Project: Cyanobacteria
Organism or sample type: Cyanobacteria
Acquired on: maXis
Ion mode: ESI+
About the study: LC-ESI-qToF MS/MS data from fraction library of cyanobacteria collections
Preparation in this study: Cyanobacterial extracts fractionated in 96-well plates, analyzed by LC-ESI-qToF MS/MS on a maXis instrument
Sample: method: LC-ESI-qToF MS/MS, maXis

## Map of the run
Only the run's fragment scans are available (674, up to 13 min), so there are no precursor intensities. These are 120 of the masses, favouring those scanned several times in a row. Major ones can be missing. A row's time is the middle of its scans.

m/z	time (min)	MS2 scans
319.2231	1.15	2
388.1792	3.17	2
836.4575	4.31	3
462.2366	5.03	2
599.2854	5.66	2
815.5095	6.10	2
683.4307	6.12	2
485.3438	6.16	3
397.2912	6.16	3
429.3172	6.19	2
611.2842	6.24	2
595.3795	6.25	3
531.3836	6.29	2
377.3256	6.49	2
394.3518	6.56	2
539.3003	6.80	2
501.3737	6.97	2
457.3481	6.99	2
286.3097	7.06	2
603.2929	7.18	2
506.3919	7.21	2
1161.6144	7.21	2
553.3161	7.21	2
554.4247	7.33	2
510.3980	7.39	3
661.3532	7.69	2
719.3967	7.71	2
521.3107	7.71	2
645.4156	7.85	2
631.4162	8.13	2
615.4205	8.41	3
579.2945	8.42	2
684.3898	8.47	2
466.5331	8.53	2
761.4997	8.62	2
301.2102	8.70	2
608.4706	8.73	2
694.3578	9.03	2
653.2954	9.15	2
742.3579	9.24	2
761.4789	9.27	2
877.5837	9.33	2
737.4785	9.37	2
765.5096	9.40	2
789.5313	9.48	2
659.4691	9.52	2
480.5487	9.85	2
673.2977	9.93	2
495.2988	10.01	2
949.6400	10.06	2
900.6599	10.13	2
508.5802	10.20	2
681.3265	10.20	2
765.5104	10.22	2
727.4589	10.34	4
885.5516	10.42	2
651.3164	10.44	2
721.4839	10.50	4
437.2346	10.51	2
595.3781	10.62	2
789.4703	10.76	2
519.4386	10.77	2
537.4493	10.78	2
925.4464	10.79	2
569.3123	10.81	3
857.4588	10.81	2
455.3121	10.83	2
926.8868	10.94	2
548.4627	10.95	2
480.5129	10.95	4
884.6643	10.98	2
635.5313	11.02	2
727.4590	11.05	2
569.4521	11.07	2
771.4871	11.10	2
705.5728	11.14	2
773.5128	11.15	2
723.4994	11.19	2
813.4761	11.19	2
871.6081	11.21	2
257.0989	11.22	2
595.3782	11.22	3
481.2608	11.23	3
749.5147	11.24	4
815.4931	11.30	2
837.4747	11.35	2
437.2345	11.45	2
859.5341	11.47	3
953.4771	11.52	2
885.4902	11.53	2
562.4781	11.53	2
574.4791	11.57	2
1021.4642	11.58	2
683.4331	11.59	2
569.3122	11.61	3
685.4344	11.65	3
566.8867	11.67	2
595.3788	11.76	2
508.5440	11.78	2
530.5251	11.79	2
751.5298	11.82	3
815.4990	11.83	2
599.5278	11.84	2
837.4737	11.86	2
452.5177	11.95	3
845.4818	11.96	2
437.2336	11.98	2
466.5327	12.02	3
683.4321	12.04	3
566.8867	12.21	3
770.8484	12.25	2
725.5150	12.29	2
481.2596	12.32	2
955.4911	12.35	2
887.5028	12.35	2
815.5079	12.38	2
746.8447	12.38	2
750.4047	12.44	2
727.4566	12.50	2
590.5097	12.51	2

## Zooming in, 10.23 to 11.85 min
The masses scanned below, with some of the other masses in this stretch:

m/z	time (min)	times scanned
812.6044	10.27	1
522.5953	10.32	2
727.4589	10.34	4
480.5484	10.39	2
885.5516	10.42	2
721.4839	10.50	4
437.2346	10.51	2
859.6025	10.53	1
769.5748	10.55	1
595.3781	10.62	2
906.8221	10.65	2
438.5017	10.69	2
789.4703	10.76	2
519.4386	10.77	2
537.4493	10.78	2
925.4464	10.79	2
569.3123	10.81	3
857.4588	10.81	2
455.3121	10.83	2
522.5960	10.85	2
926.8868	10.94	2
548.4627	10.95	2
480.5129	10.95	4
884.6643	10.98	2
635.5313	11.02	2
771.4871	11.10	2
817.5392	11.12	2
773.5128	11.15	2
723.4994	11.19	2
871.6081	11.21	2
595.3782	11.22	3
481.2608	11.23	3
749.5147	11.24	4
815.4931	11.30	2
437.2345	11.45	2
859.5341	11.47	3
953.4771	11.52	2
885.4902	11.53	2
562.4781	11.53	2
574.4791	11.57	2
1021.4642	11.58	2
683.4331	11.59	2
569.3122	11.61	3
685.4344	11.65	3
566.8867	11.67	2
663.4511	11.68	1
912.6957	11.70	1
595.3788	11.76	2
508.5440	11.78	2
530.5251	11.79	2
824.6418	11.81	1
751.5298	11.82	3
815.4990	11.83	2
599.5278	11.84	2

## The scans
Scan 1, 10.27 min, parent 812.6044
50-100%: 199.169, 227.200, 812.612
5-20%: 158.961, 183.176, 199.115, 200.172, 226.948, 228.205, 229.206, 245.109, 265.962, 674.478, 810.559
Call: Likely CCCCCCCCCCCC(=O)OCCOCCOCCOCCOCCOCCOCCOCCOCCOCCOC(=O)CCCCCCCCC or a close isomer (C42H82O13, [M+NH4]+). Class: Glycerolipids.
Peak formulas, by exact mass: 183.176 C12H23O+ | 199.169 C12H23O2+ | 227.200 C14H27O2+ | 812.612 precursor

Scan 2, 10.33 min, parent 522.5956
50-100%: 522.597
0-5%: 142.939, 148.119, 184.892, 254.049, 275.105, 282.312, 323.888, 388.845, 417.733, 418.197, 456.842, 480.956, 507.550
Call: Tentative composition C36H76N+. This scan alone may not settle the call.

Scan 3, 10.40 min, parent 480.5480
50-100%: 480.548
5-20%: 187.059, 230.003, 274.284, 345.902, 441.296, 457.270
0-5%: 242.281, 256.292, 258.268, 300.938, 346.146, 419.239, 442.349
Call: Tentative composition C33H70N+. This scan alone may not settle the call.

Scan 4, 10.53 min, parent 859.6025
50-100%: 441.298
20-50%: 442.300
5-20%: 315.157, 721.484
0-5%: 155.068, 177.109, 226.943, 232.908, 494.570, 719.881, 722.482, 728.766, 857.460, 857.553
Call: Composition C52H84NaO8+; not identified further. Class: Benzene and substituted derivatives.

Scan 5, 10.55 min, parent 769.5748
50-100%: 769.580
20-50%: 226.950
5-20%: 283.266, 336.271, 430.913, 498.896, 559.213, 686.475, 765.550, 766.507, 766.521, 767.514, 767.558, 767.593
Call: Tentative composition C44H82O8P+. Another ion of the same compound would help confirm this. Some main peaks are unassigned, so the spectrum may be mixed.

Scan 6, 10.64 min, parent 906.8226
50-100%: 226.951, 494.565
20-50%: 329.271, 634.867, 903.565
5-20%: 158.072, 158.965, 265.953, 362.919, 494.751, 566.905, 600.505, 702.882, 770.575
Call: Likely salt cluster ion. This scan alone may not settle the call.

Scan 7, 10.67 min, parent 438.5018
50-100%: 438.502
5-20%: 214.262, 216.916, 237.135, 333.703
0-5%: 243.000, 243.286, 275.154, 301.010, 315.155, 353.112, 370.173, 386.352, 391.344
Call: Tentative composition C30H64N+. This scan alone may not settle the call.

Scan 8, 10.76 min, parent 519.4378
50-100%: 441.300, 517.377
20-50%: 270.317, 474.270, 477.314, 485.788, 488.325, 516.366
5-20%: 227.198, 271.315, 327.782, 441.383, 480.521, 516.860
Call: Tentative composition C33H59O4+. Another ion of the same compound would help confirm this. Some main peaks are unassigned, so the spectrum may be mixed.

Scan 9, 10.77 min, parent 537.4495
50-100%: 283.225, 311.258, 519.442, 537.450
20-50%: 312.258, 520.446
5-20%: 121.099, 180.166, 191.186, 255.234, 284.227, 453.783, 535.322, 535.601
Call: Tentative composition C33H61O5+.
Peak formulas, by exact mass: 255.234 C16H31O2+ | 283.225 C17H31O3+ | 311.258 C19H35O3+ | 519.442 C33H59O4+ | 537.450 precursor

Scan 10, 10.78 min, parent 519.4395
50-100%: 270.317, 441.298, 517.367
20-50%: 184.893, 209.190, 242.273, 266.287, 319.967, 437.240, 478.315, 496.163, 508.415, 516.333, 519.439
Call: Tentative composition C33H59O4+. Another ion of the same compound would help confirm this. Some main peaks are unassigned, so the spectrum may be mixed.

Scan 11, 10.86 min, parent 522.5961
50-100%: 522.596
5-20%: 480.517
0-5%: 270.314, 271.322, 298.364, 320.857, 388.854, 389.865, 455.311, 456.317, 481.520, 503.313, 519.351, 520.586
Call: Tentative composition C36H76N+.

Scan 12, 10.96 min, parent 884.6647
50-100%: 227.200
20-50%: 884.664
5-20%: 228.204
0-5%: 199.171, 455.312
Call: Likely CCCCCCCCCCCC(=O)OCCOCCOCCOCCOCCOCCOCCOCCOCCOCCOCCOC(=O)CCCCCCCCCCC or a close isomer (C46H90O14, [M+NH4]+). Class: Glycerolipids.
Peak formulas, by exact mass: 227.200 C14H27O2+ | 884.664 precursor

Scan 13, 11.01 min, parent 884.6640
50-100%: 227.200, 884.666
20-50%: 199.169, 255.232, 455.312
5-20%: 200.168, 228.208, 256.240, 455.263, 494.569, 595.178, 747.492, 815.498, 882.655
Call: Likely CCCCCCCCCCCC(=O)OCCOCCOCCOCCOCCOCCOCCOCCOCCOCCOCCOC(=O)CCCCCCCCCCC or a close isomer (C46H90O14, [M+NH4]+). This scan alone may not settle the call.
Peak formulas, by exact mass: 199.169 C12H23O2+ | 227.200 C14H27O2+ | 255.232 C16H31O2+ | 455.312 C29H43O4+ | 494.569 C34H72N+ | 884.666 precursor

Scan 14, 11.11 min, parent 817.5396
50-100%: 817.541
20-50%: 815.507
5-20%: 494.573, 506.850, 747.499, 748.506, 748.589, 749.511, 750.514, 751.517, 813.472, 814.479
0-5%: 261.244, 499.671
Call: Tentative composition C42H82KO12+. Another ion of the same compound would help confirm this.

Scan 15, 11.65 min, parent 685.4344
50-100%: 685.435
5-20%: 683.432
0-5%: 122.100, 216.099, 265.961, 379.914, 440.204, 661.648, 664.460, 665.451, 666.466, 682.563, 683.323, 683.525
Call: Composition C42H63NaO4P+; not identified further. Another ion of the same compound would help confirm this.

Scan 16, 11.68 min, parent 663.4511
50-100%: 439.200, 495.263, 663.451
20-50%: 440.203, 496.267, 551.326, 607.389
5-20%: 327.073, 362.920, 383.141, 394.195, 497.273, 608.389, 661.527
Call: [M+H]+ of C42H63O4P, probably Tris(2,4-di-tert-butylphenyl)phosphate, CC(C)(C)c1ccc(OP(=O)(Oc2ccc(C(C)(C)C)cc2C(C)(C)C)Oc2ccc(C(C)(C)C)cc2C(C)(C)C)c(C(C)(C)C)c1. Class: Organic phosphoric acids and derivatives.
Chance of each structure for C42H63O4P [M+H]+: 0.78 Tris(2,4-di-tert-butylphenyl)phosphate, CC(C)(C)c1ccc(OP(=O)(Oc2ccc(C(C)(C)C)cc2C(C)(C)C)Oc2ccc(C(C)(C)C)cc2C(C)(C)C)c(C(C)(C)C)c1 | 0.22 something else
Peak formulas, by exact mass: 383.141 C22H24O4P+ | 439.200 C26H32O4P+ | 495.263 C30H40O4P+ | 551.326 C34H48O4P+ | 607.389 C38H56O4P+ | 663.451 precursor

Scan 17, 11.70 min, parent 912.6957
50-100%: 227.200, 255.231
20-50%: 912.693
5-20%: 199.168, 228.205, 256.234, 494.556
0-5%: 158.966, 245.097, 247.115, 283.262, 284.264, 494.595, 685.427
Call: C48H98NO14+; most likely C48H94O14 as [M+NH4]+. No structure assigned. Class: Glycerolipids.
Chance of each structure for C48H94O14 [M+NH4]+: 0.23 CCCCCCCCCCCCCC(=O)OCCOCCOCCOCCOCCOCCOCCOCCOCCOCCOCCOC(=O)CCCCCCCCCCC (in silico) | 0.77 something else
Peak formulas, by exact mass: 199.168 C12H23O2+ | 227.200 C14H27O2+ | 255.231 C16H31O2+ | 283.262 C18H35O2+ | 912.693 precursor

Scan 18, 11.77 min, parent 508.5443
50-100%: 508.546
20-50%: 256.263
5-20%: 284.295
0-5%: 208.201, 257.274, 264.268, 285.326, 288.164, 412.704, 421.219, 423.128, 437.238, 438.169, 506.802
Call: Tentative composition C34H70NO+.
Chance of each structure for C34H69NO [M+H]+: 0.29 N-octadecylhexadecanamide, CCCCCCCCCCCCCCCCCCNC(=O)CCCCCCCCCCCCCCC | 0.08 N-hexadecyloctadecanamide, CCCCCCCCCCCCCCCCCC(=O)NCCCCCCCCCCCCCCCC | 0.63 something else
Peak formulas, by exact mass: 256.263 C16H34NO+ | 264.268 C18H34N+ | 284.295 C18H38NO+ | 508.546 precursor

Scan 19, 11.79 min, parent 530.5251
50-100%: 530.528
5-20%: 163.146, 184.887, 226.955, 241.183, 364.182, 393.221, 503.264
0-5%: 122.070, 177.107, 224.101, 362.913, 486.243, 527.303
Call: Tentative composition C34H69NNaO+. Another ion of the same compound would help confirm this.

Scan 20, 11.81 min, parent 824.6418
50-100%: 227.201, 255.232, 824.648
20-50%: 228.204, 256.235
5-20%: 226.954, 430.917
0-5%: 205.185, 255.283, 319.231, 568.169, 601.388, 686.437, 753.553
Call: C44H90NO12+; most likely C44H86O12 as [M+NH4]+. No structure assigned.
Chance of each structure for C44H86O12 [M+NH4]+: 0.23 CCCCCCCCCCCCCC(=O)OCCOCCOCCOCCOCCOCCOCCOCCOCCOC(=O)CCCCCCCCCCC (in silico) | 0.77 something else
Peak formulas, by exact mass: 227.201 C14H27O2+ | 255.232 C16H31O2+ | 824.648 precursor

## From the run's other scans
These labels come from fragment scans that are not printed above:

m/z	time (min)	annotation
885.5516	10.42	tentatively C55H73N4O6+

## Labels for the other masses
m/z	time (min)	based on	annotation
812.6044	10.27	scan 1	likely CCCCCCCCCCCC(=O)OCCOCCOCCOCCOCCOCCOCCOCCOCCOCCOC(=O)CCCCCCCCC or an isomer, C42H82O13 [M+NH4]+, usually a lab contaminant
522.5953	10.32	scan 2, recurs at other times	tentatively C36H76N+ (perhaps background, or a peak's tail)
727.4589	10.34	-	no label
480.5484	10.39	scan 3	tentatively C33H70N+
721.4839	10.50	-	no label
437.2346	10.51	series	probably an ethoxylated polymer, one of a series with steps of C2H4O
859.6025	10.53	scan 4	C52H84NaO8+
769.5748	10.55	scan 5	tentatively C44H82O8P+ (the spectrum may be mixed)
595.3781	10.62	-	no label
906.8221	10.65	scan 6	probably a salt cluster ion
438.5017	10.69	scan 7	tentatively C30H64N+
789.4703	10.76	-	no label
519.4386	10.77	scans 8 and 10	tentatively C33H59O4+ (the spectrum may be mixed)
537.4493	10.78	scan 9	tentatively C33H61O5+
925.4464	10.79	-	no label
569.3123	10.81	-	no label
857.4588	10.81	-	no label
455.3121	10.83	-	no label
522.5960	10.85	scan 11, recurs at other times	tentatively C36H76N+ (perhaps background, or a peak's tail)
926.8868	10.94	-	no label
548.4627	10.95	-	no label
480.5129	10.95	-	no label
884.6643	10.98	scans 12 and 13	likely CCCCCCCCCCCC(=O)OCCOCCOCCOCCOCCOCCOCCOCCOCCOCCOCCOC(=O)CCCCCCCCCCC or an isomer, C46H90O14 [M+NH4]+, usually a lab contaminant
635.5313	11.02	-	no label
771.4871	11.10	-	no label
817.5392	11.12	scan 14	tentatively C42H82KO12+
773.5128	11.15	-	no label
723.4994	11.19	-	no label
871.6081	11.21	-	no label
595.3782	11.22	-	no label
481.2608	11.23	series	probably an ethoxylated polymer, one of a series with steps of C2H4O
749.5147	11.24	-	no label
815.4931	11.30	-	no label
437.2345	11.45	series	probably an ethoxylated polymer, one of a series with steps of C2H4O
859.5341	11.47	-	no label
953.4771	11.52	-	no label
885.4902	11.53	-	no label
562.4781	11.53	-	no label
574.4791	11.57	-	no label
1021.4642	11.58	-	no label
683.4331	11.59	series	probably an ethoxylated polymer, one of a series with steps of C2H4O
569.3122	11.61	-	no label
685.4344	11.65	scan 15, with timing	probably [M+Na]+ of the molecule that gives 663.4511 (likely Tris(2,4-di-tert-butylphenyl)phosphate), usually a lab contaminant
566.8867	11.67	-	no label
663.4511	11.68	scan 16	likely Tris(2,4-di-tert-butylphenyl)phosphate, C42H63O4P [M+H]+, usually a lab contaminant
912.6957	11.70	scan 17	probably C48H94O14 [M+NH4]+
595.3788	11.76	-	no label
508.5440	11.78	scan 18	tentatively C34H70NO+
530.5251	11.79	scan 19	tentatively C34H69NNaO+
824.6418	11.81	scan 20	probably C44H86O12 [M+NH4]+
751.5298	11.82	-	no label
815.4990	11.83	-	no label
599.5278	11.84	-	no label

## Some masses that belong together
- At 11.68 min, 2 masses probably come from one molecule, likely Tris(2,4-di-tert-butylphenyl)phosphate (C42H63O4P), usually a lab contaminant: 663.4511 [M+H]+ and 685.4344 [M+Na]+.